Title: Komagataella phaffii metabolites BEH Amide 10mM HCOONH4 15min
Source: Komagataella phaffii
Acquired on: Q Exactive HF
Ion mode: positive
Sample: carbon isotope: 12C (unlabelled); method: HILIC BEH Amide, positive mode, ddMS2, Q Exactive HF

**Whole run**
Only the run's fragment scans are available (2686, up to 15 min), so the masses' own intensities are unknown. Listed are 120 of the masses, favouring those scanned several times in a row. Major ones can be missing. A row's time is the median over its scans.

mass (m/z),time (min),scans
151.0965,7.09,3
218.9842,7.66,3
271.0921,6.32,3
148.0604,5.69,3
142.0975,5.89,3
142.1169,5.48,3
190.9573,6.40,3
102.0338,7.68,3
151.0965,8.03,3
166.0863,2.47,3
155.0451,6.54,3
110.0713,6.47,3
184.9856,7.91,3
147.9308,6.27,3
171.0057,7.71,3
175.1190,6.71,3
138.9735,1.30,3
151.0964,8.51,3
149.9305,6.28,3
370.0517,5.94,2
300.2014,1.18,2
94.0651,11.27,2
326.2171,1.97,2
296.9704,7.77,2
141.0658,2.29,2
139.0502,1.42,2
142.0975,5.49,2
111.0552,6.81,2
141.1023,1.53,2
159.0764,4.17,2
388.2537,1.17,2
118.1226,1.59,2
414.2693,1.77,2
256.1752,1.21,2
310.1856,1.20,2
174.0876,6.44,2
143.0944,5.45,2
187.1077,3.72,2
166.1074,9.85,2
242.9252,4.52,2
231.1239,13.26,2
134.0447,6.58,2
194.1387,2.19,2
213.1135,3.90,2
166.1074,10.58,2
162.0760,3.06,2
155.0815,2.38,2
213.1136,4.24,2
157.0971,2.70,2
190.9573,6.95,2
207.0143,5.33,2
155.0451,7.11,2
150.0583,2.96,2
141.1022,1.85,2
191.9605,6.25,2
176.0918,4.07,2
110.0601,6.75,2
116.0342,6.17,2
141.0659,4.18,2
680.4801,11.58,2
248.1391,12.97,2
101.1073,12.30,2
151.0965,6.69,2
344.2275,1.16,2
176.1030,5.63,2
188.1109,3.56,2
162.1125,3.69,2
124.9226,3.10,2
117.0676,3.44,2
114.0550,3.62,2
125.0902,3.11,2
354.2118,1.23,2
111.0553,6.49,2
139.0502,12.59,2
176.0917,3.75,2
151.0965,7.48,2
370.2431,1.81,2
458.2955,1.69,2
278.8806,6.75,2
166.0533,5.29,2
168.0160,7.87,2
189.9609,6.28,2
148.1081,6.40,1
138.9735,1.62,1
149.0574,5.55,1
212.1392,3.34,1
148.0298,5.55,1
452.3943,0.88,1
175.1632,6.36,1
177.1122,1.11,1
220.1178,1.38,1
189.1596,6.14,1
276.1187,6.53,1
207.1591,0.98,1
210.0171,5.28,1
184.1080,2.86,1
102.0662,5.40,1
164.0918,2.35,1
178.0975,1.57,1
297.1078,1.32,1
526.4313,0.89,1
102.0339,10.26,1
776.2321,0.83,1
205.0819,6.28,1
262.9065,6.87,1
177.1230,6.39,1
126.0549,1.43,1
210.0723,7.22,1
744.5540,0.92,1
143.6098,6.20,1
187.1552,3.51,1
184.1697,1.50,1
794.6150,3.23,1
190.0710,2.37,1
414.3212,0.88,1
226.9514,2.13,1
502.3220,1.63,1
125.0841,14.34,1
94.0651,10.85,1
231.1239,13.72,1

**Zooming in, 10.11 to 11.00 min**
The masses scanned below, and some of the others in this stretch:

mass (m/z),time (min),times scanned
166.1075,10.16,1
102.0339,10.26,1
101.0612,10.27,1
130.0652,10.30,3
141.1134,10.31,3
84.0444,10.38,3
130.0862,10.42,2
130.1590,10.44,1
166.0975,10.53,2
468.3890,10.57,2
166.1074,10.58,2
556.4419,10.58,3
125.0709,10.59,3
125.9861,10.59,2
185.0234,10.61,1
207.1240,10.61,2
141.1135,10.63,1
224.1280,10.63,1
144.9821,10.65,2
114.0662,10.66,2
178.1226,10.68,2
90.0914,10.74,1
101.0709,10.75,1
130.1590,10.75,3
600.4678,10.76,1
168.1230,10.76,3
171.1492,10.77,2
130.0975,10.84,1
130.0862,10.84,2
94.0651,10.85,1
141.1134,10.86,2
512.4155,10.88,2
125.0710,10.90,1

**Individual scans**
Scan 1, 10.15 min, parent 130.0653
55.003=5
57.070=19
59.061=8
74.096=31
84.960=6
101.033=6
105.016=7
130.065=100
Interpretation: Ion formula probably C9H8N+.

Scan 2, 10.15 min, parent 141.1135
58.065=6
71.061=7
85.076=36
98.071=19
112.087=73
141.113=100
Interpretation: Methenamine, C6H12N4, [M+H]+, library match (level 2). SMILES C1N2CN3CN1CN(C2)C3 No standard was run, so an isomer is possible.
Assigned peaks:
  58.065 C3H8N+ (C3H5N3 lost)
  71.061 C3H7N2+ (C3H6N2 lost)
  85.076 C4H9N2+ (C2H4N2 lost)
  98.071 C4H8N3+ (C2H5N lost)
  112.087 C5H10N3+ (CH3N lost)
  141.113 precursor

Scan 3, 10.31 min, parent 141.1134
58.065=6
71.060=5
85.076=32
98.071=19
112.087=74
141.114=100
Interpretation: Putatively Methenamine (C6H12N4, [M+H]+): C1N2CN3CN(C2)CN1C3 Isomers are not excluded.
Assigned peaks:
  58.065 C3H8N+ (C3H5N3 lost)
  71.060 C3H7N2+ (C3H6N2 lost)
  85.076 C4H9N2+ (C2H4N2 lost)
  98.071 C4H8N3+ (C2H5N lost)
  112.087 C5H10N3+ (CH3N lost)
  141.114 precursor

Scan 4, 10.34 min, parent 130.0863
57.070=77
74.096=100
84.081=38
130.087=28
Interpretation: C6H12NO2+; most likely C6H11NO2 as [M+H]+. No structure assigned.
Assigned peaks:
  57.070 C4H9+ (C2H3NO2 lost)
  74.096 C4H12N+ (C2O2 lost)
  84.081 C5H10N+ (CH2O2 lost)
  130.087 precursor
Structure candidates for C6H11NO2 [M+H]+, most likely first:
  Pipecolic acid, O=C(O)C1CCCCN1: 0.21
  2-imino-4-methylpentanoic acid, CC(C)CC(=N)C(=O)O: 0.03
  not listed: 0.76

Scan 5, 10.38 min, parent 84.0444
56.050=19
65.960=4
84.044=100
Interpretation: The ion is C4H6NO+. Possibly formed in the source.
Assigned peaks:
  56.050 C3H6N+ (CO lost)
  84.044 precursor

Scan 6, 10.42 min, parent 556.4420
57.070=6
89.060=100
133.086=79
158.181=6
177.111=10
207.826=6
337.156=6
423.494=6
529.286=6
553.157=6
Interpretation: [M+NH4]+ of C28H58O9; probably Octaethylene glycol monododecyl ether, CCCCCCCCCCCCOCCOCCOCCOCCOCCOCCOCCOCCO or a near isomer. This scan alone may not settle the call.
Assigned peaks:
  57.070 C4H9+
  89.060 C4H9O2+
  133.086 C6H13O3+
  177.111 C8H17O4+

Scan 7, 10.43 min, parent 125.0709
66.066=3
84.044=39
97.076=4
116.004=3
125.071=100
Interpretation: The ion is C6H9N2O+.
Assigned peaks:
  84.044 C4H6NO+ (C2H3N lost)
  97.076 C5H9N2+ (CO lost)
  125.071 precursor

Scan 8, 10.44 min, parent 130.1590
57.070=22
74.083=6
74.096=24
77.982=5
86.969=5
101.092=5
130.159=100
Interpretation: The ion is C8H20N+. Likely class: Organonitrogen compounds.
Assigned peaks:
  57.070 C4H9+ (C4H11N lost)
  74.096 C4H12N+ (C4H8 lost)
  130.159 precursor

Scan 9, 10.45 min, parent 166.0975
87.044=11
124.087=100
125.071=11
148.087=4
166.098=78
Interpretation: C8H12N3O+; most likely C8H11N3O as [M+H]+. No structure assigned.
Assigned peaks:
  124.087 C6H10N3+ (C2H2O lost)
  125.071 C6H9N2O+ (C2H3N lost)
  166.098 precursor
Structure candidates for C8H11N3O [M+H]+, most likely first:
  CC(=O)Nc1nc(N)ccc1C (in silico): 0.07
  CC(=O)Nc1ccc(C)c(N)n1 (in silico): 0.03
  CC(=O)Nc1cc(C)cc(N)n1 (in silico): 0.03
  not listed: 0.87

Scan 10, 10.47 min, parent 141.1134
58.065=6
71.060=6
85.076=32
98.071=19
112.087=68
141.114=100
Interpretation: [M+H]+ of Methenamine (C6H12N4); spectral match. C1N2CN3CN1CN(C2)C3.
Assigned peaks:
  58.065 C3H8N+ (C3H5N3 lost)
  71.060 C3H7N2+ (C3H6N2 lost)
  85.076 C4H9N2+ (C2H4N2 lost)
  98.071 C4H8N3+ (C2H5N lost)
  112.087 C5H10N3+ (CH3N lost)
  141.114 precursor

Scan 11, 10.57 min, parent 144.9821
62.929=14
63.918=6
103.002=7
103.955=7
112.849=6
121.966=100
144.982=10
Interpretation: Reads as inorganic or metal-containing ion.

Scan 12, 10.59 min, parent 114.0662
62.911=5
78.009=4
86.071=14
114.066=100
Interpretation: C4H8N3O+; most likely C4H7N3O as [M+H]+. No structure assigned.
Assigned peaks:
  86.071 C3H8N3+ (CO lost)
  114.066 precursor
Structure candidates for C4H7N3O [M+H]+, most likely first:
  Creatinine, CN1CC(=O)NC1=N: 0.29
  not listed: 0.71

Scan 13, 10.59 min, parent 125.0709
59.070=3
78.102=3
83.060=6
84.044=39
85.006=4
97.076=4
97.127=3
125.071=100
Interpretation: The ion is C6H9N2O+.
Assigned peaks:
  83.060 C4H7N2+ (C2H2O lost)
  84.044 C4H6NO+ (C2H3N lost)
  97.076 C5H9N2+ (CO lost)
  125.071 precursor

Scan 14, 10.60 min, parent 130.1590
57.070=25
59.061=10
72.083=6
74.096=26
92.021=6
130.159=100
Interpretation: The ion is C8H20N+.
Assigned peaks:
  57.070 C4H9+ (C4H11N lost)
  74.096 C4H12N+ (C4H8 lost)
  130.159 precursor

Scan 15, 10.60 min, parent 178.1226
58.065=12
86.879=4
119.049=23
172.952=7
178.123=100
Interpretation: C11H16NO+; most likely C11H15NO as [M+H]+. No structure assigned.
Assigned peaks:
  58.065 C3H8N+ (C8H8O lost)
  119.049 C8H7O+ (C3H9N lost)
  178.123 precursor
Structure candidates for C11H16NO [M]+, most likely first:
  [(E)-2-(4-hydroxyphenyl)ethenyl]-trimethylazanium, C[N+](C)(C)C=Cc1ccc(O)cc1: 0.10
  not listed: 0.90

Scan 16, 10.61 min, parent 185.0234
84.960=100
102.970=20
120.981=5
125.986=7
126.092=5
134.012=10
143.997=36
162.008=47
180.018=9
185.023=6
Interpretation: Reads as calcium adduct ion (CaC5H9N2O3+).

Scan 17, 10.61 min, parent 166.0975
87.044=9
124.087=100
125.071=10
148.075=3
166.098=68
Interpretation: C8H12N3O+; most likely C8H11N3O as [M+H]+. No structure assigned.
Assigned peaks:
  124.087 C6H10N3+ (C2H2O lost)
  125.071 C6H9N2O+ (C2H3N lost)
  166.098 precursor

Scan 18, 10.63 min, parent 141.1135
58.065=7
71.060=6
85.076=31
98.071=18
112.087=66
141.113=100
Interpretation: Methenamine, C6H12N4, [M+H]+, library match (level 2). SMILES C1N2CN3CN1CN(C2)C3.
Assigned peaks:
  58.065 C3H8N+ (C3H5N3 lost)
  71.060 C3H7N2+ (C3H6N2 lost)
  85.076 C4H9N2+ (C2H4N2 lost)
  98.071 C4H8N3+ (C2H5N lost)
  112.087 C5H10N3+ (CH3N lost)
  141.113 precursor

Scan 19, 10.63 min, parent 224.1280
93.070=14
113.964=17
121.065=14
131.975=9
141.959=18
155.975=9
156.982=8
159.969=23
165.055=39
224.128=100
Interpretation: The ion is C12H18NO3+.

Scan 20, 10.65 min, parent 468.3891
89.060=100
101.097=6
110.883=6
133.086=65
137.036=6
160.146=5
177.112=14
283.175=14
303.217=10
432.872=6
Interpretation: C24H54NO7+; most likely C24H50O7 as [M+NH4]+. No structure assigned. Likely class: Organooxygen compounds.
Assigned peaks:
  101.097 C6H13O+
  283.175 C12H27O7+ (C12H27N lost)
Structure candidates for C24H50O7 [M+NH4]+, most likely first:
  Hexaethylene glycol monododecyl ether, CCCCCCCCCCCCOCCOCCOCCOCCOCCOCCO: 0.09
  CCCCCCCCCCC(C)OCCOCCOCCOCCOCCOCCO (in silico): 0.05
  CCCCCCCC(CCCC)OCCOCCOCCOCCOCCOCCO: 0.04
  not listed: 0.82

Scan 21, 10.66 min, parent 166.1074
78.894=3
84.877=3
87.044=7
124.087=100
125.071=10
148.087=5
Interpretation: Fragments with one fitting formula: 124.087 C6H10N3+. No confident formula. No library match.

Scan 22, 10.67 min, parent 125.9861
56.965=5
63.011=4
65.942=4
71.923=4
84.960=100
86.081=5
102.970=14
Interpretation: Reads as calcium adduct ion (CaC3H4NO2+).

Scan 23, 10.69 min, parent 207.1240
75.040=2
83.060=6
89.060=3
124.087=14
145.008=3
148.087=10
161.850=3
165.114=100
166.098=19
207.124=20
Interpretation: C10H15N4O+; most likely C10H14N4O as [M+H]+. No structure assigned.
Assigned peaks:
  83.060 C4H7N2+ (C6H8N2O lost)
  124.087 C6H10N3+ (C4H5NO lost)
  148.087 C8H10N3+ (C2H5NO lost)
  165.114 C8H13N4+ (C2H2O lost)
  166.098 C8H12N3O+ (C2H3N lost)
  207.124 precursor

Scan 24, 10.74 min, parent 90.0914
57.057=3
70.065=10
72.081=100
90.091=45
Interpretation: [M+H]+ of C4H11NO; a weak lead is Dimethylethanolamine, CN(C)CCO or something close to it. Likely class: Organonitrogen compounds.
Assigned peaks:
  72.081 C4H10N+ (H2O lost)
  90.091 precursor
Structure candidates for C4H11NO [M+H]+, most likely first:
  Dimethylethanolamine, CN(C)CCO: 0.45
  not listed: 0.55

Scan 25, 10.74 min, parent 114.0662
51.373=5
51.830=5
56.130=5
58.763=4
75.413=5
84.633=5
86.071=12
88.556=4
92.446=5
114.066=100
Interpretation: The ion is C4H8N3O+. This scan alone may not settle the call.

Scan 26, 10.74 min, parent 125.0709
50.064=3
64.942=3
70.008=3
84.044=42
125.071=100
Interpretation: The ion is C6H9N2O+.
Assigned peaks:
  84.044 C4H6NO+ (C2H3N lost)
  125.071 precursor

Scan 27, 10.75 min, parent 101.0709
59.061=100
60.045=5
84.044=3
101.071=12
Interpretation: C4H9N2O+; most likely C4H8N2O as [M+H]+. No structure assigned.
Assigned peaks:
  59.061 C2H7N2+ (C2H2O lost)
  60.045 C2H6NO+ (C2H3N lost)
  101.071 precursor

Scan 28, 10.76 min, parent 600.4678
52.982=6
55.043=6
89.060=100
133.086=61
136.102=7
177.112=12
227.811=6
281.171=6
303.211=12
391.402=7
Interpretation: [M+NH4]+ of C30H62O10; probably Polidocanol, CCCCCCCCCCCCOCCOCCOCCOCCOCCOCCOCCOCCOCCO or a near isomer.
Assigned peaks:
  89.060 C4H9O2+
  133.086 C6H13O3+
  177.112 C8H17O4+
  303.211 C23H27+

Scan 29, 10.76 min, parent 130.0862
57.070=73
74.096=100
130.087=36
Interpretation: C6H12NO2+; most likely C6H11NO2 as [M+H]+. No structure assigned.
Assigned peaks:
  57.070 C4H9+ (C2H3NO2 lost)
  74.096 C4H12N+ (C2O2 lost)
  130.087 precursor
Structure candidates for C6H11NO2 [M+H]+, most likely first:
  Pipecolic acid, O=C(O)C1CCCCN1: 0.38
  N-(2-methylpropyl)-2-oxoacetamide, CC(C)CNC(=O)C=O: 0.04
  not listed: 0.58

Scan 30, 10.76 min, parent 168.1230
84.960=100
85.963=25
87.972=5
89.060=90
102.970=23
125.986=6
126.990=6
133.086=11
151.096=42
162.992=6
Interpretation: The ion is C6H18NO4+. Some main peaks are unassigned, so the spectrum may be mixed.

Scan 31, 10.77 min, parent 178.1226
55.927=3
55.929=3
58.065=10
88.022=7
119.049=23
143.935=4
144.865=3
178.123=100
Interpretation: The ion is C11H16NO+.
Assigned peaks:
  58.065 C3H8N+ (C8H8O lost)
  119.049 C8H7O+ (C3H9N lost)
  178.123 precursor
Structure candidates for C11H16NO [M]+, most likely first:
  trimethyl(phenacyl)azanium, C[N+](C)(C)CC(=O)c1ccccc1: 0.25
  (2-formylphenyl)methyl-trimethylazanium, C[N+](C)(C)Cc1ccccc1C=O: 0.11
  trimethyl-(4-methylbenzoyl)azanium, Cc1ccc(C(=O)[N+](C)(C)C)cc1: 0.05
  not listed: 0.59

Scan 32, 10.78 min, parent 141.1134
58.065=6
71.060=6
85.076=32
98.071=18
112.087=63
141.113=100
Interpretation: C6H12N4, seen as [M+H]+. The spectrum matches Methenamine, C1N2CN3CN1CN(C2)C3 (MSI level 2). No standard was run, so an isomer is possible.
Assigned peaks:
  58.065 C3H8N+ (C3H5N3 lost)
  71.060 C3H7N2+ (C3H6N2 lost)
  85.076 C4H9N2+ (C2H4N2 lost)
  98.071 C4H8N3+ (C2H5N lost)
  112.087 C5H10N3+ (CH3N lost)
  141.113 precursor

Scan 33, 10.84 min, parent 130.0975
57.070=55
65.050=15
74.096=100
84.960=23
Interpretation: C5H12N3O+; most likely C5H11N3O as [M+H]+. No structure assigned.
Assigned peaks:
  57.070 C4H9+ (CH3N3O lost)
  74.096 C4H12N+ (CN2O lost)

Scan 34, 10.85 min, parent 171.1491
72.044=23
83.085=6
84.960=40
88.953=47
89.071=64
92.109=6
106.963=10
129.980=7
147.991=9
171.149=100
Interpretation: C9H19N2O+; most likely C9H18N2O as [M+H]+. No structure assigned.

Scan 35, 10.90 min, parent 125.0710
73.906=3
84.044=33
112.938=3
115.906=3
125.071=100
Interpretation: The ion is C6H9N2O+.
Assigned peaks:
  84.044 C4H6NO+ (C2H3N lost)
  125.071 precursor

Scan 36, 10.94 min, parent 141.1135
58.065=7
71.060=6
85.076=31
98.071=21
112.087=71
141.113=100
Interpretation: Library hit: Methenamine; C6H12N4; [M+H]+; C1N2CN3CN1CN(C2)C3.
Assigned peaks:
  58.065 C3H8N+ (C3H5N3 lost)
  71.060 C3H7N2+ (C3H6N2 lost)
  85.076 C4H9N2+ (C2H4N2 lost)
  98.071 C4H8N3+ (C2H5N lost)
  112.087 C5H10N3+ (CH3N lost)
  141.113 precursor

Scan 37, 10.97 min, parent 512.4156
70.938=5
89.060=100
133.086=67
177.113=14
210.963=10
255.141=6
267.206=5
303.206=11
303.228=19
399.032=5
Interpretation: Fragments with one fitting formula: 133.086 C6H13O3+, 89.060 C4H9O2+. No confident formula. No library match.

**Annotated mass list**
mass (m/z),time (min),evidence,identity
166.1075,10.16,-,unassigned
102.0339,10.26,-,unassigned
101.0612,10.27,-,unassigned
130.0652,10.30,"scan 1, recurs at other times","tentatively C9H8N+ (perhaps background, or a peak's tail)"
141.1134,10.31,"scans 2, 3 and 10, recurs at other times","putatively Methenamine, C6H12N4 [M+H]+, usually a lab contaminant (perhaps background, or a peak's tail)"
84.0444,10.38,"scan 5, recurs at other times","probably C4H6NO+ (perhaps background, or a peak's tail)"
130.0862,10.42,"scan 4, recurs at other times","probably C6H11NO2 [M+H]+ (perhaps background, or a peak's tail)"
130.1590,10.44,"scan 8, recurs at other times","C8H20N+ (perhaps background, or a peak's tail)"
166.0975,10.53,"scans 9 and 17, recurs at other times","probably C8H11N3O [M+H]+ (perhaps background, or a peak's tail)"
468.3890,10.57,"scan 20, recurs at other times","probably C24H50O7 [M+NH4]+ (perhaps background, or a peak's tail)"
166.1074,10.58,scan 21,unassigned
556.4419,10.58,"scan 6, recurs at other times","likely Octaethylene glycol monododecyl ether or an isomer, C28H58O9 [M+NH4]+, usually a lab contaminant (perhaps background, or a peak's tail)"
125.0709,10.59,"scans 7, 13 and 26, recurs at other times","C6H9N2O+ (perhaps background, or a peak's tail)"
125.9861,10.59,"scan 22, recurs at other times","probably a calcium adduct ion (perhaps background, or a peak's tail)"
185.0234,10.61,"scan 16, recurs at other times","probably a calcium adduct ion (perhaps background, or a peak's tail)"
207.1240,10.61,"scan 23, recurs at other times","probably C10H14N4O [M+H]+ (perhaps background, or a peak's tail)"
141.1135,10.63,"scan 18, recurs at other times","putatively Methenamine, C6H12N4 [M+H]+, usually a lab contaminant (perhaps background, or a peak's tail)"
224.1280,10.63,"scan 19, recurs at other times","probably C12H18NO3+ (perhaps background, or a peak's tail)"
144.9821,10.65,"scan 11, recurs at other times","probably an inorganic or metal-containing ion (perhaps background, or a peak's tail)"
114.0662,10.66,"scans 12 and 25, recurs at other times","probably C4H7N3O [M+H]+ (perhaps background, or a peak's tail)"
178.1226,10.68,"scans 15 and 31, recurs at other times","probably C11H15NO [M+H]+ (perhaps background, or a peak's tail)"
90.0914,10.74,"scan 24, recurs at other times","tentatively Dimethylethanolamine or an isomer, C4H11NO [M+H]+ (perhaps background, or a peak's tail)"
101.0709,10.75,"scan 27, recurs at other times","probably C4H8N2O [M+H]+ (perhaps background, or a peak's tail)"
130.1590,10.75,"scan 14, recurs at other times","C8H20N+ (perhaps background, or a peak's tail)"
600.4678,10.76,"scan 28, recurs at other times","likely Polidocanol or an isomer, C30H62O10 [M+NH4]+, usually a lab contaminant (perhaps background, or a peak's tail)"
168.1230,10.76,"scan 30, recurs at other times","probably C6H18NO4+ (the spectrum may be mixed) (perhaps background, or a peak's tail)"
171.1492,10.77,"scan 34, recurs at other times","probably C9H18N2O [M+H]+ (perhaps background, or a peak's tail)"
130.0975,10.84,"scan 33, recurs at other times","probably C5H11N3O [M+H]+ (perhaps background, or a peak's tail)"
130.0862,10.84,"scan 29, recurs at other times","probably C6H11NO2 [M+H]+ (perhaps background, or a peak's tail)"
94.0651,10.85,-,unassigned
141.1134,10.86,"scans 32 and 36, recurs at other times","putatively Methenamine, C6H12N4 [M+H]+, usually a lab contaminant (perhaps background, or a peak's tail)"
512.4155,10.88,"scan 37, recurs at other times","unassigned (perhaps background, or a peak's tail)"
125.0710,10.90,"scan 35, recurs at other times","C6H9N2O+ (perhaps background, or a peak's tail)"